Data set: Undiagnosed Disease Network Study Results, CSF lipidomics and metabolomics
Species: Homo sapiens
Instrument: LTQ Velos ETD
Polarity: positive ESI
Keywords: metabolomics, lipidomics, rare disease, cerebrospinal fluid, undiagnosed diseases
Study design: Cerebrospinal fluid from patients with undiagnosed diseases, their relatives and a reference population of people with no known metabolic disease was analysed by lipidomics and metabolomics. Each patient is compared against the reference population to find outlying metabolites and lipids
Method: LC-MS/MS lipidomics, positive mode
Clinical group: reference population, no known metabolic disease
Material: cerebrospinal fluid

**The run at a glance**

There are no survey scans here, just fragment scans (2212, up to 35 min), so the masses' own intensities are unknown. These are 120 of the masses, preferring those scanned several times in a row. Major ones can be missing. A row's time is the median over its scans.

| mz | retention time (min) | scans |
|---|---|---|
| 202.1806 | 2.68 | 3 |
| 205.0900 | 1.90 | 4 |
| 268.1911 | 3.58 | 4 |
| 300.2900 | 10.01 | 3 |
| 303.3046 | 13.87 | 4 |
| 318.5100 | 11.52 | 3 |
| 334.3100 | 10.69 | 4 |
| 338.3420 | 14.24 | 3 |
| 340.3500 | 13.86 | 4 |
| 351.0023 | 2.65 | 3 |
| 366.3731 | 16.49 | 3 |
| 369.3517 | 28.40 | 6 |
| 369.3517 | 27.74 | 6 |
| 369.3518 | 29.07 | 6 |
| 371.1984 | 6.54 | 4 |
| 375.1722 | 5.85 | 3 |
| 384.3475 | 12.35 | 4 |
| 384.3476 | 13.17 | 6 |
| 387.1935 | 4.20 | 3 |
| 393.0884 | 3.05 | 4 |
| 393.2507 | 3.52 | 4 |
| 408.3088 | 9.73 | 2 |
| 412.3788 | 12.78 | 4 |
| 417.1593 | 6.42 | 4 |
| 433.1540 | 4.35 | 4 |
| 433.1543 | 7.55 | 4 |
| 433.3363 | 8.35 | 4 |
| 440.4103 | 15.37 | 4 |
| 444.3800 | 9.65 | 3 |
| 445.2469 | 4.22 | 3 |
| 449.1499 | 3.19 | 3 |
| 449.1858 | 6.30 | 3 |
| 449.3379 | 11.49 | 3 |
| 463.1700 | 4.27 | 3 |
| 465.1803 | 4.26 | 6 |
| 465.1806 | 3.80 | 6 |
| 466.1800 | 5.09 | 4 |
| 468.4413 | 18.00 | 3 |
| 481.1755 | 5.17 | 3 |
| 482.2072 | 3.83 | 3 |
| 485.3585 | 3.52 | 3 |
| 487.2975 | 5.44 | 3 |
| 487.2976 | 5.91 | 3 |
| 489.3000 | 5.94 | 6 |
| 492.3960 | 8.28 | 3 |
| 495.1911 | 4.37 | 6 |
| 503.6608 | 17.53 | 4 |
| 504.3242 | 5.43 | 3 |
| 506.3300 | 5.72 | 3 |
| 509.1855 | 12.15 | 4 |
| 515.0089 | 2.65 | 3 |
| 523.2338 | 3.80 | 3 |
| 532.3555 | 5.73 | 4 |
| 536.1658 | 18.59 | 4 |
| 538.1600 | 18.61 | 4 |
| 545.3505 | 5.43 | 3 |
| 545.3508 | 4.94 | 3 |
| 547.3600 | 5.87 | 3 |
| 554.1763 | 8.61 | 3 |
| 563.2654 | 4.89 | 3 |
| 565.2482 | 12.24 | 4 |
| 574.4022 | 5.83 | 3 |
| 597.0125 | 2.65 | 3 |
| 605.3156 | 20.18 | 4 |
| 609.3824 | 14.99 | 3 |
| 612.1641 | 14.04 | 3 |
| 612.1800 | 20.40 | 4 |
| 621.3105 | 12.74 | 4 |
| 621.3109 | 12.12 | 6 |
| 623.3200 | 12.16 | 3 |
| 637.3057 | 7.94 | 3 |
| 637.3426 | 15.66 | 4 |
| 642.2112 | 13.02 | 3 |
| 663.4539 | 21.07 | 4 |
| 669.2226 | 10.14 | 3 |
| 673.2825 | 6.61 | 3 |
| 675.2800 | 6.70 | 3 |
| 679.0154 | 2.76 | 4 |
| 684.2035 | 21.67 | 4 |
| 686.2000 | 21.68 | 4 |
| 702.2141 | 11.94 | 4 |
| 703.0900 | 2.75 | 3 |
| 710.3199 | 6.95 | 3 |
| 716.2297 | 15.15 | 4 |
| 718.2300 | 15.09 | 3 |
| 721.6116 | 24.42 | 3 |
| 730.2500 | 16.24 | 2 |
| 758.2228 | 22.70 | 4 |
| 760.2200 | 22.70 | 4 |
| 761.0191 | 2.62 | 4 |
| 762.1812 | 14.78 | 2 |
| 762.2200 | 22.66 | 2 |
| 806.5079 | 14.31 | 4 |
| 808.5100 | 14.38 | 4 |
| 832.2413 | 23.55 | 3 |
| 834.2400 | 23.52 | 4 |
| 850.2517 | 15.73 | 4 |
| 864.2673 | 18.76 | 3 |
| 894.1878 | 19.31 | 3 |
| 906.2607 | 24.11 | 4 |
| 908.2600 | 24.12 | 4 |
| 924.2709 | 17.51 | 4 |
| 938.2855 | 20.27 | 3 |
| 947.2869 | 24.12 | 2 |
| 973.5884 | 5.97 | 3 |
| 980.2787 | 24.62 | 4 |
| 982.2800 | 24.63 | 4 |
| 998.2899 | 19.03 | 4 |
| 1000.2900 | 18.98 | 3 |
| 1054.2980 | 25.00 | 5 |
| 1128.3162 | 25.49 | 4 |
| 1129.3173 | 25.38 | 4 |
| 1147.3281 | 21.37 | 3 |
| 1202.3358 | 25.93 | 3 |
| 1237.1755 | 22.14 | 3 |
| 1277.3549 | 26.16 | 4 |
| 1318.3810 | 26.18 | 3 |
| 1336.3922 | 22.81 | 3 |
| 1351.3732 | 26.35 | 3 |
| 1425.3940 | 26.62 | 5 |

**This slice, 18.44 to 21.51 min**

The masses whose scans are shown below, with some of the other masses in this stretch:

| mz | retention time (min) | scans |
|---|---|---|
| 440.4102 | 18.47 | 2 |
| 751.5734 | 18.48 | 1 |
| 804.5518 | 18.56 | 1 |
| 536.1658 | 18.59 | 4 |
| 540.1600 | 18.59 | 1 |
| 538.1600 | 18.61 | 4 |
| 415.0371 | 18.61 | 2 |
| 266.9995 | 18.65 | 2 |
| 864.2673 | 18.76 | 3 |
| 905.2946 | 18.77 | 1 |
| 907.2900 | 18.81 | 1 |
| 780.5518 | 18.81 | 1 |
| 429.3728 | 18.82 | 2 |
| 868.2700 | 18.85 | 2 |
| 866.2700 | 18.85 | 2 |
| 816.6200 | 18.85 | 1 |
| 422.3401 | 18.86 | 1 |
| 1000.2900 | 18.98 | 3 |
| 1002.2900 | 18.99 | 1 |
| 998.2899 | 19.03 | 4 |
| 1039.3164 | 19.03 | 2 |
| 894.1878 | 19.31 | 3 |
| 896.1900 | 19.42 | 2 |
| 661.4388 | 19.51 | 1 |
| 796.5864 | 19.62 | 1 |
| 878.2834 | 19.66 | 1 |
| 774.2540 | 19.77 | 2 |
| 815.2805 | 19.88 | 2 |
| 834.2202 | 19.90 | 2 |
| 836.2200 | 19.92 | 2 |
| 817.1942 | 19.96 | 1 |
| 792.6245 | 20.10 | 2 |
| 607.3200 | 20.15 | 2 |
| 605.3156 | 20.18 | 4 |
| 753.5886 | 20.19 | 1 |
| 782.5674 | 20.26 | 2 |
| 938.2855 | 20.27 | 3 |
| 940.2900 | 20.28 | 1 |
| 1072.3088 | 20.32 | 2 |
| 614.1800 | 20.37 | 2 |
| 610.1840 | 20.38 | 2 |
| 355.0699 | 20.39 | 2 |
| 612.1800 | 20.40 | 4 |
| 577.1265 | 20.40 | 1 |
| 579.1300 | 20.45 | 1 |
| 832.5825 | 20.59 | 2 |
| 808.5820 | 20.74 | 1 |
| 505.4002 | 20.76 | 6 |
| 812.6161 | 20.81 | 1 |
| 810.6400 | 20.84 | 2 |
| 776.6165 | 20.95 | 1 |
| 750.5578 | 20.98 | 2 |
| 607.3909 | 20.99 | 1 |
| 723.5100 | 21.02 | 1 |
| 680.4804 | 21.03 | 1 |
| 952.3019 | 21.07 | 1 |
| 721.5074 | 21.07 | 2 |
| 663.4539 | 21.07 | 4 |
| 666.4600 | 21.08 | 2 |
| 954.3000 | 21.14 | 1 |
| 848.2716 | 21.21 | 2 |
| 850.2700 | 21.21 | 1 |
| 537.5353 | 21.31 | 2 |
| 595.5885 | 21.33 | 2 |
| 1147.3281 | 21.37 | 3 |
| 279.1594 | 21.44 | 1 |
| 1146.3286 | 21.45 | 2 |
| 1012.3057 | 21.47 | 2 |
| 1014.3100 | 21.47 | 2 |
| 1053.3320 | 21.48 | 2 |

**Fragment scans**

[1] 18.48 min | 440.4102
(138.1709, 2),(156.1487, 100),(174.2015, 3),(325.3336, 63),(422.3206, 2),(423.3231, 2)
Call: Composition C27H54NO3+; not identified further. This scan alone may not settle the call.

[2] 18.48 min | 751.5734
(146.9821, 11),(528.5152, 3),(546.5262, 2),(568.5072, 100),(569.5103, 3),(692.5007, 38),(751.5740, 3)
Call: Lipid SM 36:2;O2 (C41H81N2O6P, [M+Na]+); chains and positions are not fixed. Estimated probability 1.00.
Peak formulas, by exact mass: 146.9821 = C2H5NaO4P+; 692.5007 = C38H72NNaO6P+ loss of C3H9N; 751.5740 = C41H81N2NaO6P+ (precursor)

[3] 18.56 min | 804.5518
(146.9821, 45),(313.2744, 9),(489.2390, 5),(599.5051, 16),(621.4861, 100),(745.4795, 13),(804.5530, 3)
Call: C44H80NNaO8P+; most likely C44H80NO8P as [M+Na]+. No structure assigned. Estimated probability 0.95. Class: Glycerophospholipids.
Peak formulas, by exact mass: 146.9821 = C2H5NaO4P+; 313.2744 = C19H37O3+; 489.2390 = C25H39NaO6P+; 745.4795 = C41H71NaO8P+ loss of C3H9N; 804.5530 = C44H80NNaO8P+ (precursor)

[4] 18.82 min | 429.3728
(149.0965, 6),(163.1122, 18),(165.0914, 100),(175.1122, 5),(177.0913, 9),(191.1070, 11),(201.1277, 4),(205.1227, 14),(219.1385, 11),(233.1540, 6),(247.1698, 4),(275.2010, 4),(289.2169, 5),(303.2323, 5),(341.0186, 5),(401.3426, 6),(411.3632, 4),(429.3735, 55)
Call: Composition C29H49O2+; not identified further. Estimated probability 0.99. Class: Prenol lipids.
Peak formulas, by exact mass: 149.0965 = C10H13O+; 163.1122 = C11H15O+; 165.0914 = C10H13O2+; 175.1122 = C12H15O+; 177.0913 = C11H13O2+; 191.1070 = C12H15O2+; 205.1227 = C13H17O2+; 219.1385 = C14H19O2+; 233.1540 = C15H21O2+; 247.1698 = C16H23O2+; 275.2010 = C18H27O2+; 289.2169 = C19H29O2+; 303.2323 = C20H31O2+; 401.3426 = C27H45O2+ loss of C2H4; 411.3632 = C29H47O+ loss of H2O; 429.3735 = C29H49O2+ (precursor)

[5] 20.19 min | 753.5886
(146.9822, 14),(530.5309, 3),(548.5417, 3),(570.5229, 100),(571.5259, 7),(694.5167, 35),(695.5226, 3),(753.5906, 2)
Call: Lipid SM 36:1;O2 (C41H83N2O6P, [M+Na]+); chains and positions are not fixed. Estimated probability 0.97.
Peak formulas, by exact mass: 146.9822 = C2H5NaO4P+; 694.5167 = C38H74NNaO6P+ loss of C3H9N; 753.5906 = C41H83N2NaO6P+ (precursor)

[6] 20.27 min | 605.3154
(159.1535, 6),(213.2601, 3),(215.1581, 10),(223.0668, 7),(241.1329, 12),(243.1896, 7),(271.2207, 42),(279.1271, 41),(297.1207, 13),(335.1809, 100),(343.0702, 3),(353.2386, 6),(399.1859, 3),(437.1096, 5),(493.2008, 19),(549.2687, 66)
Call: Composition C33H51O6P2+; not identified further. This scan alone may not settle the call.

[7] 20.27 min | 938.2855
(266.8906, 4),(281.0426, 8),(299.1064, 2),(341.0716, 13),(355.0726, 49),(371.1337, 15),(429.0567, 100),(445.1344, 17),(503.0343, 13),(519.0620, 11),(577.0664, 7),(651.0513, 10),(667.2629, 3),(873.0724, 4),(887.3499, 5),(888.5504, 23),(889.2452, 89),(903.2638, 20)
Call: Likely siloxane background ion. This scan alone may not settle the call. Estimated probability 0.93.

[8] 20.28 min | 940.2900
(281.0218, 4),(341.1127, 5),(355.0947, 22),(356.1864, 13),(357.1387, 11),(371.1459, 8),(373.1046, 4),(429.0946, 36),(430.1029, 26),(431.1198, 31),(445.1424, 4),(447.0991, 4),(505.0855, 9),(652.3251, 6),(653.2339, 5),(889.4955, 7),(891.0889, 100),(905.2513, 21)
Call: Likely siloxane background ion. This scan alone may not settle the call. Estimated probability 0.92.

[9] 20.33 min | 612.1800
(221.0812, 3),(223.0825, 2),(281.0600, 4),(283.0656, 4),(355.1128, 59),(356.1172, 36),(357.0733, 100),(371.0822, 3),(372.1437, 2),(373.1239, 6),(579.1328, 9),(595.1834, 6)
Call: Likely siloxane background ion. This scan alone may not settle the call. Estimated probability 0.93.

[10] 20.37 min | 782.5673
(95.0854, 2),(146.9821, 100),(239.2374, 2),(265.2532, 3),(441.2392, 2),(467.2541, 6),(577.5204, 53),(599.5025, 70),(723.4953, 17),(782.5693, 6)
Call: Lipid PC 34:1 (C42H82NO8P, [M+Na]+); chains and positions are not fixed. Estimated probability 0.97.
Peak formulas, by exact mass: 146.9821 = C2H5NaO4P+; 467.2541 = C23H41NaO6P+; 723.4953 = C39H73NaO8P+ loss of C3H9N; 782.5693 = C42H82NNaO8P+ (precursor)

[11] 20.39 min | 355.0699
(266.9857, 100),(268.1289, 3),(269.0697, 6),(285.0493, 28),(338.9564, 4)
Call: Likely siloxane background ion. This scan alone may not settle the call. Estimated probability 0.93.

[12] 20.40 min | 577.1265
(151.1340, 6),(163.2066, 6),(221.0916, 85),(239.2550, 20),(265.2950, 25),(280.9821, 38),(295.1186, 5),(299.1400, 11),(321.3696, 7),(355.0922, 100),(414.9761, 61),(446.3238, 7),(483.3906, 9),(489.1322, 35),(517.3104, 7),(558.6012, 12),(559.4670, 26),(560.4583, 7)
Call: Likely siloxane background ion. This scan alone may not settle the call. Estimated probability 0.93.

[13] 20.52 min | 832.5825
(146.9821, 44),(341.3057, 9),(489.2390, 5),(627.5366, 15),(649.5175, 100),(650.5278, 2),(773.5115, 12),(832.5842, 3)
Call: A weak lead: PC 38:4, C46H84NO8P, [M+Na]+. Estimated probability 0.50.
Peak formulas, by exact mass: 146.9821 = C2H5NaO4P+; 341.3057 = C21H41O3+; 489.2390 = C25H39NaO6P+; 773.5115 = C43H75NaO8P+ loss of C3H9N; 832.5842 = C46H84NNaO8P+ (precursor)

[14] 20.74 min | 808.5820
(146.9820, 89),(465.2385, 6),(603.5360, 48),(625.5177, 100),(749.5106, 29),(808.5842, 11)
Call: Best ion formula, uncertain: C44H84NNaO8P+. Estimated probability 0.64. Class: Glycerophospholipids.
Peak formulas, by exact mass: 146.9820 = C2H5NaO4P+; 465.2385 = C23H39NaO6P+; 749.5106 = C41H75NaO8P+ loss of C3H9N; 808.5842 = C44H84NNaO8P+ (precursor)

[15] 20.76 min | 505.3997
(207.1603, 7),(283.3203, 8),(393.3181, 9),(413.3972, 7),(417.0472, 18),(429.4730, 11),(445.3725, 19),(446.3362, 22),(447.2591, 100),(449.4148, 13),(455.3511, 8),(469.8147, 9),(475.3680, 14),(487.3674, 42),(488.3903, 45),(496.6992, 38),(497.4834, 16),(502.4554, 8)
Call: Best ion formula, uncertain: C30H53N2O4+. This scan alone may not settle the call.

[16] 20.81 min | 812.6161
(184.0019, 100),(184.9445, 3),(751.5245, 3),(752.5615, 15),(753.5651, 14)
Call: A weak lead: PC 38:3, C46H86NO8P, [M+H]+. This scan alone may not settle the call. Estimated probability 0.62.
Peak formulas, by exact mass: 752.5615 = C43H79NO7P+ loss of C3H8O

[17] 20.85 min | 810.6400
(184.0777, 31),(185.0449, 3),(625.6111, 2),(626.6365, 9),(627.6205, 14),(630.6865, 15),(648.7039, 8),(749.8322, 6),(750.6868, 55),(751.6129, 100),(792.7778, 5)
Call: Best ion formula, uncertain: C47H89NO7P+. Some main peaks are unassigned, so the spectrum may be mixed.

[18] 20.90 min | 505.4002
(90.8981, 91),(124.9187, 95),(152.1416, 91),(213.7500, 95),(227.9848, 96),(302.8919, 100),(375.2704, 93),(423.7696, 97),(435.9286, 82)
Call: Best ion formula, uncertain: C30H53N2O4+. This scan alone may not settle the call.

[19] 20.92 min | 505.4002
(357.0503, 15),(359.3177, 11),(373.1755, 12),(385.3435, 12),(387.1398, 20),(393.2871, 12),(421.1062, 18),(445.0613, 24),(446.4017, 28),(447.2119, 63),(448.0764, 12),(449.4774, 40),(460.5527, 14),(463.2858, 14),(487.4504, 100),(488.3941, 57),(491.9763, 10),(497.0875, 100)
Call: Best ion formula, uncertain: C30H53N2O4+. This scan alone may not settle the call.

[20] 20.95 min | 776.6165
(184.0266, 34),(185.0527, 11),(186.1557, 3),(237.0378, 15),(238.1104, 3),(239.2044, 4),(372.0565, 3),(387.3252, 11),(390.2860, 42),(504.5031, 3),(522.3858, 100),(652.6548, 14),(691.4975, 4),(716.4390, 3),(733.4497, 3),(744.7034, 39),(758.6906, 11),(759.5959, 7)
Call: Composition C43H87NO8P+; not identified further. This scan alone may not settle the call.

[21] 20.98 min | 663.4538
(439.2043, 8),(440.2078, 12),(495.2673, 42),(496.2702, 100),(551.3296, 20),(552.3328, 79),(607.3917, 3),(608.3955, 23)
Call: Likely Tris(2,4-di-tert-butylphenyl)phosphate, CC(C)(C)c1ccc(OP(=O)(Oc2ccc(C(C)(C)C)cc2C(C)(C)C)Oc2ccc(C(C)(C)C)cc2C(C)(C)C)c(C(C)(C)C)c1 (C42H63O4P, [M+H]+). Estimated probability 0.71. Class: Organic phosphoric acids and derivatives.
Possible structures for C42H63O4P [M+H]+ (probability): Tris(2,4-di-tert-butylphenyl)phosphate, CC(C)(C)c1ccc(OP(=O)(Oc2ccc(C(C)(C)C)cc2C(C)(C)C)Oc2ccc(C(C)(C)C)cc2C(C)(C)C)c(C(C)(C)C)c1 (71%); other (29%)
Peak formulas, by exact mass: 439.2043 = C26H32O4P+; 495.2673 = C30H40O4P+; 551.3296 = C34H48O4P+

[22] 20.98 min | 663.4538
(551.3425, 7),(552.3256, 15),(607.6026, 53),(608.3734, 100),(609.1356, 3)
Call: Composition C42H64O4P+; not identified further. This scan alone may not settle the call. Some main peaks are unassigned, so the spectrum may be mixed.

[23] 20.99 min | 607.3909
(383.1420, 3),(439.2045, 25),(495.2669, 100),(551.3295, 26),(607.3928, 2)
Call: C38H56O4P+; most likely C38H55O4P as [M+H]+. No structure assigned. Estimated probability 0.88. Class: Organic phosphoric acids and derivatives.
Possible structures for C38H55O4P [M+H]+ (probability): CC(C)(C)c1ccc(OP(=O)(Oc2ccc(C(C)(C)C)cc2C(C)(C)C)Oc2ccc(C(C)(C)C)cc2C(C)(C)C)cc1 (in silico) (16%); (2-tert-butylphenyl) bis(2,4-ditert-butylphenyl) phosphate, CC(C)(C)c1ccc(OP(=O)(Oc2ccccc2C(C)(C)C)Oc2ccc(C(C)(C)C)cc2C(C)(C)C)c(C(C)(C)C)c1 (4%); other (80%)
Peak formulas, by exact mass: 439.2045 = C26H32O4P+; 495.2669 = C30H40O4P+; 551.3295 = C34H48O4P+ loss of C4H8; 607.3928 = C38H56O4P+ (precursor)

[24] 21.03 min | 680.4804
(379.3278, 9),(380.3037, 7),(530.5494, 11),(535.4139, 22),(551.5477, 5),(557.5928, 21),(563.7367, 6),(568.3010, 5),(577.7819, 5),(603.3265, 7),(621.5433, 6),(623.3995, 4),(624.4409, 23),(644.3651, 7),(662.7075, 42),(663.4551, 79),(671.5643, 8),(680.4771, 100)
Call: Comes out with scan 21, and the two masses fit one molecule, C42H63O4P, as [M+H]+ there and [M+NH4]+ here. The ion is then C42H67NO4P+.

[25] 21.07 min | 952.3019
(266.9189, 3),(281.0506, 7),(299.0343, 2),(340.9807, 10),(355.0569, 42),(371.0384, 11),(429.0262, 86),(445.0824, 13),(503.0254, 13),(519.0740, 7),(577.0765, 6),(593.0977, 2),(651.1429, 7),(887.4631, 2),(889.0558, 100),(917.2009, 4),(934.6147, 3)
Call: Likely siloxane background ion. This scan alone may not settle the call. Estimated probability 0.93.

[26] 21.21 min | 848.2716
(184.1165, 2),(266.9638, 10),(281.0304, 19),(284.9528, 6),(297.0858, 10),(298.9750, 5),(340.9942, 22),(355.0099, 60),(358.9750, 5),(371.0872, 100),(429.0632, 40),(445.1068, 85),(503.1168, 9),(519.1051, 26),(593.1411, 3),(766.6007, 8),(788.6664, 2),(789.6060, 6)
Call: Likely siloxane background ion. This scan alone may not settle the call. Estimated probability 0.93.

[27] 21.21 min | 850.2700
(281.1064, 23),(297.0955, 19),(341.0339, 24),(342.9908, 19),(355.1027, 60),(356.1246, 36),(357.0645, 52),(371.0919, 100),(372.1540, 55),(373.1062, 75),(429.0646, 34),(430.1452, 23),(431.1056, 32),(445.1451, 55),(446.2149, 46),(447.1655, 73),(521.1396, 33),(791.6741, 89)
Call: Likely siloxane background ion. This scan alone may not settle the call. Estimated probability 0.93.

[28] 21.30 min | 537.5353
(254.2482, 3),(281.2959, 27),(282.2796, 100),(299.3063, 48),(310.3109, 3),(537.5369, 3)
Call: Tentatively N-[2-(hexadecanoylamino)ethyl]hexadecanamide, CCCCCCCCCCCCCCCC(=O)NCCNC(=O)CCCCCCCCCCCCCCC or a related isomer (C34H68N2O2, [M+H]+). Estimated probability 0.57. Class: Fatty Acyls.
Peak formulas, by exact mass: 281.2959 = C18H37N2+; 282.2796 = C18H36NO+; 299.3063 = C18H39N2O+; 537.5369 = C34H69N2O2+ (precursor)

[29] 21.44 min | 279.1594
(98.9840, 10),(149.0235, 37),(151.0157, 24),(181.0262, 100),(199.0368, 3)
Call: C16H23O4+; most likely C16H22O4 as [M+H]+. No structure assigned. Some main peaks are unassigned, so the spectrum may be mixed.

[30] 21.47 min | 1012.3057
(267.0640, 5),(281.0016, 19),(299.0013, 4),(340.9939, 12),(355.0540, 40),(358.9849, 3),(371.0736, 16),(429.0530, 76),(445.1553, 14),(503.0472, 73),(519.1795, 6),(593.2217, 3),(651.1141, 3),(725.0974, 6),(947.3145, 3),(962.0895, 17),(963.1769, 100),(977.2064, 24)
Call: Likely siloxane background ion. This scan alone may not settle the call. Estimated probability 0.93.

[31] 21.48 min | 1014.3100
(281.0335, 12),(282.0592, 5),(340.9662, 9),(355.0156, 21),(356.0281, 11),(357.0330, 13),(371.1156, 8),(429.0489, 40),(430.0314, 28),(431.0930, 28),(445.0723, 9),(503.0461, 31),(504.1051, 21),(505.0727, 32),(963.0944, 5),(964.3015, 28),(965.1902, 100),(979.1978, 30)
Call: Likely siloxane background ion. This scan alone may not settle the call. Estimated probability 0.93.

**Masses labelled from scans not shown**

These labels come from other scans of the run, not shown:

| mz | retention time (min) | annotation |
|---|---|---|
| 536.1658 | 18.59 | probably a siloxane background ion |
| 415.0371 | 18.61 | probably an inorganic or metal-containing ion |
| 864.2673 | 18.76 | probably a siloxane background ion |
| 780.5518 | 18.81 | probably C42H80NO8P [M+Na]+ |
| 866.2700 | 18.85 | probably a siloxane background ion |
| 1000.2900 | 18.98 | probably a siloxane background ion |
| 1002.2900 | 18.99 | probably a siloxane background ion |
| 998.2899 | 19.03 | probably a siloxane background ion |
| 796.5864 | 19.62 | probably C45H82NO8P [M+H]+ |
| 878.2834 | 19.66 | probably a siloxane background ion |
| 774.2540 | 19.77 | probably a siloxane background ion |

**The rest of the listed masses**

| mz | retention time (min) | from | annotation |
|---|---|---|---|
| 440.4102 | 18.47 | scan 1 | probably C27H54NO3+ |
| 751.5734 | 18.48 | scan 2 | SM 36:2;O2, C41H81N2O6P [M+Na]+ |
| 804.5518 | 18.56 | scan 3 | probably C44H80NO8P [M+Na]+ |
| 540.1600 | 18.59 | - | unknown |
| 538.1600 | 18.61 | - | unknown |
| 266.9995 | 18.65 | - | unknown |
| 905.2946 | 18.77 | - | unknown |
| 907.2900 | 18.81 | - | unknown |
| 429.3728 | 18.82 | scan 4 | C29H49O2+ |
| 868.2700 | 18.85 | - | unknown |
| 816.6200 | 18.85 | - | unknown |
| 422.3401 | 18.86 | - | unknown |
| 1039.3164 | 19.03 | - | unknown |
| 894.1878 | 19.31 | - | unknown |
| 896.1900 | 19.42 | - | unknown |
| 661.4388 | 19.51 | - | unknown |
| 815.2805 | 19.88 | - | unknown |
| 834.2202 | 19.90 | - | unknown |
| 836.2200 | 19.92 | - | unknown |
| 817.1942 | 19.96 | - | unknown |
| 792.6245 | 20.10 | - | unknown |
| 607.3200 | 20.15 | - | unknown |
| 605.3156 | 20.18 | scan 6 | probably C33H51O6P2+ |
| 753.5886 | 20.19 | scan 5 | SM 36:1;O2, C41H83N2O6P [M+Na]+ |
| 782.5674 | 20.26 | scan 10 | PC 34:1, C42H82NO8P [M+Na]+ |
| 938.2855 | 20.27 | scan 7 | probably a siloxane background ion |
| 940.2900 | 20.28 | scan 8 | probably a siloxane background ion |
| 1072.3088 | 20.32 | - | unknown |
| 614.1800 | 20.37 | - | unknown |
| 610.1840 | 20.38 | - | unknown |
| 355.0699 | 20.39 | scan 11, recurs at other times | probably a siloxane background ion (perhaps background, or a peak's tail) |
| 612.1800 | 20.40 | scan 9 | probably a siloxane background ion |
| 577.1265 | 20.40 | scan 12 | probably a siloxane background ion |
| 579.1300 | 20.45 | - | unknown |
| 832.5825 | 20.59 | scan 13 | tentatively PC 38:4, C46H84NO8P [M+Na]+ |
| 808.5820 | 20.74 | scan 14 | tentatively C44H84NNaO8P+ |
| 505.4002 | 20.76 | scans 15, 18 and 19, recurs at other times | tentatively C30H53N2O4+ (perhaps background, or a peak's tail) |
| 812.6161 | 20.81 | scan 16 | tentatively PC 38:3, C46H86NO8P [M+H]+ |
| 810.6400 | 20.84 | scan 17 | tentatively C47H89NO7P+ (the spectrum may be mixed) |
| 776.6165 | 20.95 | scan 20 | probably C43H87NO8P+ |
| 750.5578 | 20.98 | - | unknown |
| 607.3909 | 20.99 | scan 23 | probably C38H55O4P [M+H]+ |
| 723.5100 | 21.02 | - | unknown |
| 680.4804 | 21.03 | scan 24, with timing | probably [M+NH4]+ of the molecule that gives 663.4539 (likely Tris(2,4-di-tert-butylphenyl)phosphate), usually a lab contaminant |
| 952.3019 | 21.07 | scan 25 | probably a siloxane background ion |
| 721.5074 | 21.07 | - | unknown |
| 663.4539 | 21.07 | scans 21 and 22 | likely Tris(2,4-di-tert-butylphenyl)phosphate, C42H63O4P [M+H]+, usually a lab contaminant |
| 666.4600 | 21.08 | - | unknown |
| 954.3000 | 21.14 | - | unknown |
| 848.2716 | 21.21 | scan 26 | probably a siloxane background ion |
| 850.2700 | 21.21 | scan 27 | probably a siloxane background ion |
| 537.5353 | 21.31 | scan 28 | tentatively N-[2-(hexadecanoylamino)ethyl]hexadecanamide or an isomer, C34H68N2O2 [M+H]+, usually a lab contaminant |
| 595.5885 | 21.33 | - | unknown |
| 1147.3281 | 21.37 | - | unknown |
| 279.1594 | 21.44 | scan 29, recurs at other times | probably C16H22O4 [M+H]+ (the spectrum may be mixed) (perhaps background, or a peak's tail) |
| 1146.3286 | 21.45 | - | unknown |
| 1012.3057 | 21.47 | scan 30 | probably a siloxane background ion |
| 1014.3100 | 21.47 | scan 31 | probably a siloxane background ion |
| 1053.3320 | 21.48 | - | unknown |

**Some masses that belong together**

- At 21.07 min, 2 masses probably come from one molecule, likely Tris(2,4-di-tert-butylphenyl)phosphate (C42H63O4P), usually a lab contaminant: 663.4539 [M+H]+ and 680.4804 [M+NH4]+.